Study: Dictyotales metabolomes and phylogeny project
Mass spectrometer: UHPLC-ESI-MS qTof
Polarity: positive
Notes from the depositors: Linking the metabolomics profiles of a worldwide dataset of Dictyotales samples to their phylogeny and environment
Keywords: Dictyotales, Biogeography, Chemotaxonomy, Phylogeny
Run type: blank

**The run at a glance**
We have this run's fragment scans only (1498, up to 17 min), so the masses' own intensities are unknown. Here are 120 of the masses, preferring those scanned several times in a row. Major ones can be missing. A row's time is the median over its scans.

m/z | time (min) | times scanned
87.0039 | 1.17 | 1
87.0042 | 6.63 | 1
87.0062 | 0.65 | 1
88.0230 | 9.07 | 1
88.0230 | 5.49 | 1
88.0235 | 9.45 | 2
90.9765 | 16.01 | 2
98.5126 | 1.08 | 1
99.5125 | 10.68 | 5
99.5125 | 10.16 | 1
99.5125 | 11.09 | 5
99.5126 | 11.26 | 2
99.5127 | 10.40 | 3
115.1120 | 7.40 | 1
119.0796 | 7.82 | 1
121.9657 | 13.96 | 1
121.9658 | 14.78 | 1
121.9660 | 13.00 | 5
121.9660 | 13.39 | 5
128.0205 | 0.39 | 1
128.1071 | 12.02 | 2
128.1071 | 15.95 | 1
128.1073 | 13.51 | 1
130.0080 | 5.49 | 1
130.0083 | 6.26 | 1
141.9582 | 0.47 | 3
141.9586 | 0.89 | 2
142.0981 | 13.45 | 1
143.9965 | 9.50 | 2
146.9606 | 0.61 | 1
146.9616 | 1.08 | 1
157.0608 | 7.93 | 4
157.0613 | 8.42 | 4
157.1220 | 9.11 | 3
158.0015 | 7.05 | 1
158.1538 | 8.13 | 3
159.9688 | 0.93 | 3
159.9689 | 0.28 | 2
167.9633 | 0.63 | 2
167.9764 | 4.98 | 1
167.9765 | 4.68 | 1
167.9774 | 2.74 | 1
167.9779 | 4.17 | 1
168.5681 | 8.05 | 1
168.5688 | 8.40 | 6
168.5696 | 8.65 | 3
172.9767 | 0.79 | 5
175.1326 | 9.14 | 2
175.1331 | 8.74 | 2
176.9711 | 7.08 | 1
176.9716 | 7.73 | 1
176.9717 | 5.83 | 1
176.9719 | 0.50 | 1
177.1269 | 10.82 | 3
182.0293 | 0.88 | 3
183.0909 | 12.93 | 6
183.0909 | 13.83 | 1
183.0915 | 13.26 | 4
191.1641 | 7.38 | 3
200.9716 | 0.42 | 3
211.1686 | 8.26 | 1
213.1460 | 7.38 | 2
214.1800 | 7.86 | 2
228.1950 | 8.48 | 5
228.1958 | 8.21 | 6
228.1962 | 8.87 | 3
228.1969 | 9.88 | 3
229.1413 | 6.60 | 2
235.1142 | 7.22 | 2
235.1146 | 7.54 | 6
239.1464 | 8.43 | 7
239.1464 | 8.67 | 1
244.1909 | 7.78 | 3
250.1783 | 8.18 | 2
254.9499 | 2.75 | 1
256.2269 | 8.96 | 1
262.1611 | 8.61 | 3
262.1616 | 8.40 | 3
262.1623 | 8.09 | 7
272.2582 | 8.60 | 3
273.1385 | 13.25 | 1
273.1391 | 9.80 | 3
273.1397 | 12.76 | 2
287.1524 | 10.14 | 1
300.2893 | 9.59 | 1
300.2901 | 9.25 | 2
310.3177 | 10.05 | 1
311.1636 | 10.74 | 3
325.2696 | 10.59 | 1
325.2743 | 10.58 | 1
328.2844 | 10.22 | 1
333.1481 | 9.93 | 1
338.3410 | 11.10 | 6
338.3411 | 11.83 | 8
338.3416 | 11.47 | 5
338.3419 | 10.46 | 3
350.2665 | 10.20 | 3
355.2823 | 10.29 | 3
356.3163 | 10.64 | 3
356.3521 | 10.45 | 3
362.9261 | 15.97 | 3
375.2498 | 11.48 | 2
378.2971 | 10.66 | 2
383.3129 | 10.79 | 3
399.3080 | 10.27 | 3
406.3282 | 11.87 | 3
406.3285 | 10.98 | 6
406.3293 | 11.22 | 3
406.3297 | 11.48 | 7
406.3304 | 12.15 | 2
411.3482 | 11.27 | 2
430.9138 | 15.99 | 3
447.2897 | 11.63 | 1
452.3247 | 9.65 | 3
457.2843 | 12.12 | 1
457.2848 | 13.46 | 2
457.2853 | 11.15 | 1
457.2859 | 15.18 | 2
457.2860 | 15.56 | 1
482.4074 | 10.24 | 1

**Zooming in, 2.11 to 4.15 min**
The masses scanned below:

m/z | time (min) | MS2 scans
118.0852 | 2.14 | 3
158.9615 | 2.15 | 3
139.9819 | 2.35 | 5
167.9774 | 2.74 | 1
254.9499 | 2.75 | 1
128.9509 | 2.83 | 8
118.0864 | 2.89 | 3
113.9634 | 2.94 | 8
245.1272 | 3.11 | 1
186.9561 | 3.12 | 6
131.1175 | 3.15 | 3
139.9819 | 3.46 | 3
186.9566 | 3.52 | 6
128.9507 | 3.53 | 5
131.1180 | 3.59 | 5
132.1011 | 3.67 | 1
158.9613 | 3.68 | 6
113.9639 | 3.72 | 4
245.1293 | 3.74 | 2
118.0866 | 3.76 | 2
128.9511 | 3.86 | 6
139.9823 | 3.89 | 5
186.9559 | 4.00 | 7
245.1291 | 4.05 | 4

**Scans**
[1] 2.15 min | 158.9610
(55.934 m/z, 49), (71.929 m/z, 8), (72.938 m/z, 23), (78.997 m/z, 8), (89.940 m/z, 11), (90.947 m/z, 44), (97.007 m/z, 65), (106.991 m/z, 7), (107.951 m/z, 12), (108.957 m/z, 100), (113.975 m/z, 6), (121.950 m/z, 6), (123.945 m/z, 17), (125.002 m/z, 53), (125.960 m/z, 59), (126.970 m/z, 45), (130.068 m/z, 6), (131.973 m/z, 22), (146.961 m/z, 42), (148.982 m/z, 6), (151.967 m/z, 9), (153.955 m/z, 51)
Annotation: Reads as inorganic or metal-containing ion. Confidence 0.80.

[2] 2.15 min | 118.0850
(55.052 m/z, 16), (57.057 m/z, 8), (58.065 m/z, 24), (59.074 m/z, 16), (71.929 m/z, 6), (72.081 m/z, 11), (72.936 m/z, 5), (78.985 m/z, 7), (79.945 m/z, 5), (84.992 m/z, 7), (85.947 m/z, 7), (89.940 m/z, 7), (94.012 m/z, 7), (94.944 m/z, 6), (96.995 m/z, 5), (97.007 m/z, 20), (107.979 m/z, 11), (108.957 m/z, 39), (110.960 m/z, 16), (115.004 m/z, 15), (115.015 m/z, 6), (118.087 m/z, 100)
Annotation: Neutral losses: C2H4O2 to 58.065. No confident formula. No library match.

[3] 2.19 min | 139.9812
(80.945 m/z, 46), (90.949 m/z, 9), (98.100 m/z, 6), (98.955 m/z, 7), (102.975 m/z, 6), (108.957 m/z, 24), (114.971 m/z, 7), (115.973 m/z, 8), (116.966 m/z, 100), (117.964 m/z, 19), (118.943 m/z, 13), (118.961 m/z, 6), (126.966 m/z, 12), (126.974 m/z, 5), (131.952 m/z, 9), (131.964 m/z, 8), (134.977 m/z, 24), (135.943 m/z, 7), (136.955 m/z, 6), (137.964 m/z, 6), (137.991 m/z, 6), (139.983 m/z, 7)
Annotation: Reads as inorganic or metal-containing ion. Confidence 0.65.

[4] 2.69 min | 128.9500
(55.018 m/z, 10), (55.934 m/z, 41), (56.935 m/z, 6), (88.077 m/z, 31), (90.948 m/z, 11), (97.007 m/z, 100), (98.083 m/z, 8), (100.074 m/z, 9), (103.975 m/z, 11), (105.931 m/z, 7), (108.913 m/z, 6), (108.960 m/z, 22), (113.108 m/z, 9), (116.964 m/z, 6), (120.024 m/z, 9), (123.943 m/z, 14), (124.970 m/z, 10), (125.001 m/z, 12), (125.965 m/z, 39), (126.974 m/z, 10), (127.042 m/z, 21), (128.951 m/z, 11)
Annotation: Tentative composition C2H3Cl2O2+. A better scan would help confirm this. Much of the strong signal is not assigned to this ion.

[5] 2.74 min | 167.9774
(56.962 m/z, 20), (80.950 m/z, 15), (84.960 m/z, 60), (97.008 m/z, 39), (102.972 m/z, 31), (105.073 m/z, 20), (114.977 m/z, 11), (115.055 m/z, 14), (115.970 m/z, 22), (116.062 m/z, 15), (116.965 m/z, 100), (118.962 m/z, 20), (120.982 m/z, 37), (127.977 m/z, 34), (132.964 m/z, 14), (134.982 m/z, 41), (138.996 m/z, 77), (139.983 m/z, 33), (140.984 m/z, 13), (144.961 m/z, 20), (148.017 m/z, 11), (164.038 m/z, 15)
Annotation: Reads as inorganic or metal-containing ion. Confidence 0.65.

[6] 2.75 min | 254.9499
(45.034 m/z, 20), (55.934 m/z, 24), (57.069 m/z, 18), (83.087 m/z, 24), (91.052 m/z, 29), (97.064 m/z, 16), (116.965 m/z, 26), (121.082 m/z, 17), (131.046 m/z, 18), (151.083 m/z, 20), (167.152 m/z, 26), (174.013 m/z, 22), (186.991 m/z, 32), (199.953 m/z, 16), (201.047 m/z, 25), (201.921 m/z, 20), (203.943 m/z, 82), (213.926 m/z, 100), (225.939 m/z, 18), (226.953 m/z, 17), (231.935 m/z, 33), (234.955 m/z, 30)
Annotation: Reads as inorganic or metal-containing ion. Confidence 0.65.

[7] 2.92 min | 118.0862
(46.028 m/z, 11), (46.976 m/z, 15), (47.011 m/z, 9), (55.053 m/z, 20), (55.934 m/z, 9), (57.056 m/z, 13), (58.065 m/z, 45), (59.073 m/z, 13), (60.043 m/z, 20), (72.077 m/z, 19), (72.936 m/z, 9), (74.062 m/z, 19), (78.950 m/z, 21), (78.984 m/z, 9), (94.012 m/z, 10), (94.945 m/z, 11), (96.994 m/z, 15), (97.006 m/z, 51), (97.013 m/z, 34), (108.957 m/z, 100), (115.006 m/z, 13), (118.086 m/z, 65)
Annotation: Tentative composition C5H12NO2+. Much of the strong signal is not assigned to this ion.

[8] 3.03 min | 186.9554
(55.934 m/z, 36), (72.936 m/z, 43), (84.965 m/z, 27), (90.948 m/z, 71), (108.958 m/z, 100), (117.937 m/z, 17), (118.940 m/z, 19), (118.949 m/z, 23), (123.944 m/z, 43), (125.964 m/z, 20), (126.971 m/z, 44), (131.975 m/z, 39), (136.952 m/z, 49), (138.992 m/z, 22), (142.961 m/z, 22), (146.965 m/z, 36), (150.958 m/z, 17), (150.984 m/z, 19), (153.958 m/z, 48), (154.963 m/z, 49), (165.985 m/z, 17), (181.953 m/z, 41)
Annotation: Reads as inorganic or metal-containing ion. Confidence 0.65.

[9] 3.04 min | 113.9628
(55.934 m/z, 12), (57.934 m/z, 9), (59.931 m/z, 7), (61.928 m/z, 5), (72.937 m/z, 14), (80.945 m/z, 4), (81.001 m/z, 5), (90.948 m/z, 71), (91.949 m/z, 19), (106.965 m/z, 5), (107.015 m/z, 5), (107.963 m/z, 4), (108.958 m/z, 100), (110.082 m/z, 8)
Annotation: Reads as inorganic or metal-containing ion. Confidence 0.80.

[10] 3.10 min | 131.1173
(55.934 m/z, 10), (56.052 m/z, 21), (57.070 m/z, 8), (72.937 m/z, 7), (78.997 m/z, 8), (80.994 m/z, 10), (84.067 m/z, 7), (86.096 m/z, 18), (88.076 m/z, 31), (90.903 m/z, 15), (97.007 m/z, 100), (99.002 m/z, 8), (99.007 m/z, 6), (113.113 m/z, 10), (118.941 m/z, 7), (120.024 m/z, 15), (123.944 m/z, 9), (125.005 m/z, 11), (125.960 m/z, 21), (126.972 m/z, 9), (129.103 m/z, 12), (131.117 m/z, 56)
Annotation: Composition C6H15N2O+; not identified further. Much of the strong signal is not assigned to this ion.

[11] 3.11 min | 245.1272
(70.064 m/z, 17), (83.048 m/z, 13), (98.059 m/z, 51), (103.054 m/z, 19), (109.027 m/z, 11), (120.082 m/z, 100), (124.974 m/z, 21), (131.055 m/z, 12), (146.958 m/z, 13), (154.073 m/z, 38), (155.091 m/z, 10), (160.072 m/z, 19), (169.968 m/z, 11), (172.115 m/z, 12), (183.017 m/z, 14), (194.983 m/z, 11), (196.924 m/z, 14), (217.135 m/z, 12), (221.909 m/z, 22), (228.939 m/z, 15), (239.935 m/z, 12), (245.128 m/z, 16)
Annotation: Tentative composition C14H17N2O2+.

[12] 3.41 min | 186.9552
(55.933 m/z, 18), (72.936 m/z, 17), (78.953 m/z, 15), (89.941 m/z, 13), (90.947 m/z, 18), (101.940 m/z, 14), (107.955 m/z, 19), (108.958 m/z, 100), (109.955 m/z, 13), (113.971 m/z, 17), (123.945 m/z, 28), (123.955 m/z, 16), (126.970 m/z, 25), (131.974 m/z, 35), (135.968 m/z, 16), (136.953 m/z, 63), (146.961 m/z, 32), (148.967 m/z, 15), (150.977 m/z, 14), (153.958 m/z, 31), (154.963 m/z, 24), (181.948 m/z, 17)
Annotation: Reads as inorganic or metal-containing ion. Confidence 0.80.

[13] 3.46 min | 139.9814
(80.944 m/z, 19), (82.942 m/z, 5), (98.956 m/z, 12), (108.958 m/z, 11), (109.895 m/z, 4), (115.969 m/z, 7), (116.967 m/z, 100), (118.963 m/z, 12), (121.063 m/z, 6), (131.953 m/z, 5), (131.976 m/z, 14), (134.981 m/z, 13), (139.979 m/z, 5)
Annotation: Reads as inorganic or metal-containing ion. Confidence 0.65.

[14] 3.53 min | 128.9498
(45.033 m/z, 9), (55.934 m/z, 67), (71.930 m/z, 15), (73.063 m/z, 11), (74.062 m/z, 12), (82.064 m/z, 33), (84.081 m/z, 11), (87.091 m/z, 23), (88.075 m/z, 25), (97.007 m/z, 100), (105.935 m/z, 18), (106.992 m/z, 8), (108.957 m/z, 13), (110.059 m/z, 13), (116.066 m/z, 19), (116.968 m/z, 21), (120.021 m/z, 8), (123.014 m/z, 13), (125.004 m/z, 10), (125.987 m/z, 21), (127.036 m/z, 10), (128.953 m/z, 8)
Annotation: No confident formula. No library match.

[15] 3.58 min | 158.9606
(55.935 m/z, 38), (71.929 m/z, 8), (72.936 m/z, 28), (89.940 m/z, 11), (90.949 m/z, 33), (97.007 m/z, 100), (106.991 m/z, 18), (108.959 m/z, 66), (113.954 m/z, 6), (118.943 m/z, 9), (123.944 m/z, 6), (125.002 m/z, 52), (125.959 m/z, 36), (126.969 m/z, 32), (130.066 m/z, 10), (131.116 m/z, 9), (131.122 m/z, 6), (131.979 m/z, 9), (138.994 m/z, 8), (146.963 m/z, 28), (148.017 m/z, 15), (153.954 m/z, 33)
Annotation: Reads as inorganic or metal-containing ion. Confidence 0.80.

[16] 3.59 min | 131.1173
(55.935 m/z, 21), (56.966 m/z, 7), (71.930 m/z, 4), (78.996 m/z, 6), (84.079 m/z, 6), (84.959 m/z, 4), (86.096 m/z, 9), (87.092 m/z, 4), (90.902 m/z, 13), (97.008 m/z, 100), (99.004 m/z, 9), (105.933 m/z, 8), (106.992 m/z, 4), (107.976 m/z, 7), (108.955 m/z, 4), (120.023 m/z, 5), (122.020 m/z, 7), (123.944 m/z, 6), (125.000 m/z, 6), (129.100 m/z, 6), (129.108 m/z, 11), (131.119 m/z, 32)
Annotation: Tentative composition C6H15N2O+. Much of the strong signal is not assigned to this ion.

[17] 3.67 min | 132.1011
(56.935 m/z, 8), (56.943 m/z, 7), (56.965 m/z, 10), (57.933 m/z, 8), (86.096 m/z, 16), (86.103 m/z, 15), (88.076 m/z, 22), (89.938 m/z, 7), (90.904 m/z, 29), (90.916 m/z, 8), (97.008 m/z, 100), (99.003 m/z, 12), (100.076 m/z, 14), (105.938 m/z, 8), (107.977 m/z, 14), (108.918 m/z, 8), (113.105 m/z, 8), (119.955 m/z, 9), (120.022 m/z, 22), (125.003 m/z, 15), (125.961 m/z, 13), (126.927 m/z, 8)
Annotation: Tentative composition C6H14NO2+. Much of the strong signal is not assigned to this ion.

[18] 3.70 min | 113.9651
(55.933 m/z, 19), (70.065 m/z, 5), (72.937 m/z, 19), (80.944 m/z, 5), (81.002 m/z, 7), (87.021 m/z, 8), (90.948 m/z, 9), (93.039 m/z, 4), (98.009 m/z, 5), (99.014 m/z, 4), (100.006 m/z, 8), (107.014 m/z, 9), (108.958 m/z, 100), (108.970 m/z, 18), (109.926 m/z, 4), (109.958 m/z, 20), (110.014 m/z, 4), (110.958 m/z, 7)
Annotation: Reads as inorganic or metal-containing ion. Confidence 0.65.

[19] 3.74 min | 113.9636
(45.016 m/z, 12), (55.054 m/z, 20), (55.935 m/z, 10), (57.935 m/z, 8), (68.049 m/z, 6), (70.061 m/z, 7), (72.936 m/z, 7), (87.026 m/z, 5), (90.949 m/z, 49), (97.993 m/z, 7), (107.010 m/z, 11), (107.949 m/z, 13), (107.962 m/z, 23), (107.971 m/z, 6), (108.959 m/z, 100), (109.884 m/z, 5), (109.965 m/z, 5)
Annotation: Reads as inorganic or metal-containing ion. Confidence 0.65.

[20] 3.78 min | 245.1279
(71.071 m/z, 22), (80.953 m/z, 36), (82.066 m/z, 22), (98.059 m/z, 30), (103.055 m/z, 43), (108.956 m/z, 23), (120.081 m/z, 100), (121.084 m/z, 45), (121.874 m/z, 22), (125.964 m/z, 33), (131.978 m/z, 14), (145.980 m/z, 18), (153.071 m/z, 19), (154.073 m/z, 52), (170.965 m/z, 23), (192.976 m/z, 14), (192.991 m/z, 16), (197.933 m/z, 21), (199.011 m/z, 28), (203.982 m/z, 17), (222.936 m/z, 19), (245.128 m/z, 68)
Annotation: Tentatively cyclo(L-Phe-D-Pro), O=C1NC(Cc2ccccc2)C(=O)N2CCCC12 or a related isomer (C14H16N2O2, [M+H]+). Much of the strong signal is not assigned to this ion.

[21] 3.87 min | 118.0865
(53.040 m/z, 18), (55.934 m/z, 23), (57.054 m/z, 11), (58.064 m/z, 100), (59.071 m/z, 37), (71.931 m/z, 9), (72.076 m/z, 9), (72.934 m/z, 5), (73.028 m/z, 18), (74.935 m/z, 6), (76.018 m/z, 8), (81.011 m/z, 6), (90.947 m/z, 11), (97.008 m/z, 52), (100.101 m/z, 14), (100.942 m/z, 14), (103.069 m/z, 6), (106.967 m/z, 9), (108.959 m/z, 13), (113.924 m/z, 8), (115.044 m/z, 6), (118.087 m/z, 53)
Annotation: Composition C5H12NO2+; not identified further. Much of the strong signal is not assigned to this ion.

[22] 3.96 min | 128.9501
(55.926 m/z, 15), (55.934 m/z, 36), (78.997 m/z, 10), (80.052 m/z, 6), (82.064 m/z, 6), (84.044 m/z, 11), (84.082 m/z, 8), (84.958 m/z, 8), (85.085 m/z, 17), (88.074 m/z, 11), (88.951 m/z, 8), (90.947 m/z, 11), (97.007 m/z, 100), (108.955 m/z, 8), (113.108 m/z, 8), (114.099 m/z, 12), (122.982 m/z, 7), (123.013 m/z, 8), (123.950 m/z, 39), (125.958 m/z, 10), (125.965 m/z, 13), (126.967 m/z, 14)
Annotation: Tentative composition C2H3Cl2O2+. Much of the strong signal is not assigned to this ion.

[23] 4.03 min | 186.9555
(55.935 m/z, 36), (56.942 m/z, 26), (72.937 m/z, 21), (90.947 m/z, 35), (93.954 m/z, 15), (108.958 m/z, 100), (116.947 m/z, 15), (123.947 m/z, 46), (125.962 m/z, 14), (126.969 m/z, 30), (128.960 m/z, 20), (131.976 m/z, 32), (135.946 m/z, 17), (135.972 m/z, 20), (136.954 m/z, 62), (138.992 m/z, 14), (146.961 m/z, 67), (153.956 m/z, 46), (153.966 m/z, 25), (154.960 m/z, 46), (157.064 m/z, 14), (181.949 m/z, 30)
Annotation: Reads as inorganic or metal-containing ion. Confidence 0.80.

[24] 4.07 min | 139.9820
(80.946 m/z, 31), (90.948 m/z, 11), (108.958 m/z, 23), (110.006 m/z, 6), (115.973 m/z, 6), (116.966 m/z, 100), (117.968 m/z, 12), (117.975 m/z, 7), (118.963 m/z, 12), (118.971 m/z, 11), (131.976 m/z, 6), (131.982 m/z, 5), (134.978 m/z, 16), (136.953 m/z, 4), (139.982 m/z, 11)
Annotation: Reads as inorganic or metal-containing ion. Confidence 0.80.

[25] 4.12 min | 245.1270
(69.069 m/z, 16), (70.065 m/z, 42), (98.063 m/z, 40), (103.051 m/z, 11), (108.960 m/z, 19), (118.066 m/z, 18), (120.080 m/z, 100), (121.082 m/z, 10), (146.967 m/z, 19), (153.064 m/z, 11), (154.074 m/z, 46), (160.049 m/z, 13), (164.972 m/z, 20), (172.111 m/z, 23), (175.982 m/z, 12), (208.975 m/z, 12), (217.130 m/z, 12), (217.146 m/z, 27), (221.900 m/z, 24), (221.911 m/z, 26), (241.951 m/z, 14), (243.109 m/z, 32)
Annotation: Tentative composition C14H17N2O2+.

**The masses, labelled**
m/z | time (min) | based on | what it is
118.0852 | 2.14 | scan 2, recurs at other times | unknown (perhaps background, or a peak's tail)
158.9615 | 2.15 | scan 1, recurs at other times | probably an inorganic or metal-containing ion (perhaps background, or a peak's tail)
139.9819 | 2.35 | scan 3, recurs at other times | probably an inorganic or metal-containing ion (perhaps background, or a peak's tail)
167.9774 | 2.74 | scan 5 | probably an inorganic or metal-containing ion
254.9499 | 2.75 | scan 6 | probably an inorganic or metal-containing ion
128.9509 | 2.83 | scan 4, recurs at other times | tentatively C2H3Cl2O2+ (the spectrum may be mixed) (perhaps background, or a peak's tail)
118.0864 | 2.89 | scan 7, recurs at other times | tentatively C5H12NO2+ (the spectrum may be mixed) (perhaps background, or a peak's tail)
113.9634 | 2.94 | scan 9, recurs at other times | probably an inorganic or metal-containing ion (perhaps background, or a peak's tail)
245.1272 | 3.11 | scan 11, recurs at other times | tentatively C14H17N2O2+ (perhaps background, or a peak's tail)
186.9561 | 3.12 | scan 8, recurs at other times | probably an inorganic or metal-containing ion (perhaps background, or a peak's tail)
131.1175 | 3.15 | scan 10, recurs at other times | probably C6H15N2O+ (the spectrum may be mixed) (perhaps background, or a peak's tail)
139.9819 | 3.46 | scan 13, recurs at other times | probably an inorganic or metal-containing ion (perhaps background, or a peak's tail)
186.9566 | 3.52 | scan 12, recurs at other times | probably an inorganic or metal-containing ion (perhaps background, or a peak's tail)
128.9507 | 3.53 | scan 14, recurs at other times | unknown (perhaps background, or a peak's tail)
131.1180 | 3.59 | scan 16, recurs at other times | tentatively C6H15N2O+ (the spectrum may be mixed) (perhaps background, or a peak's tail)
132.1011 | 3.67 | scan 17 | tentatively C6H14NO2+ (the spectrum may be mixed)
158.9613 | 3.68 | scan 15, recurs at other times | probably an inorganic or metal-containing ion (perhaps background, or a peak's tail)
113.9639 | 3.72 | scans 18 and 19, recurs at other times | probably an inorganic or metal-containing ion (perhaps background, or a peak's tail)
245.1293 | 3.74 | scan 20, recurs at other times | tentatively cyclo(L-Phe-D-Pro) or an isomer, C14H16N2O2 [M+H]+ (the spectrum may be mixed) (perhaps background, or a peak's tail)
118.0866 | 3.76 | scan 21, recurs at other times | probably C5H12NO2+ (the spectrum may be mixed) (perhaps background, or a peak's tail)
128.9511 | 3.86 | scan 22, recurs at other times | tentatively C2H3Cl2O2+ (the spectrum may be mixed) (perhaps background, or a peak's tail)
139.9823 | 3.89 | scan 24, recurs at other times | probably an inorganic or metal-containing ion (perhaps background, or a peak's tail)
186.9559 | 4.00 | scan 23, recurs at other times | probably an inorganic or metal-containing ion (perhaps background, or a peak's tail)
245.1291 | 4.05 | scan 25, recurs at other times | tentatively C14H17N2O2+ (perhaps background, or a peak's tail)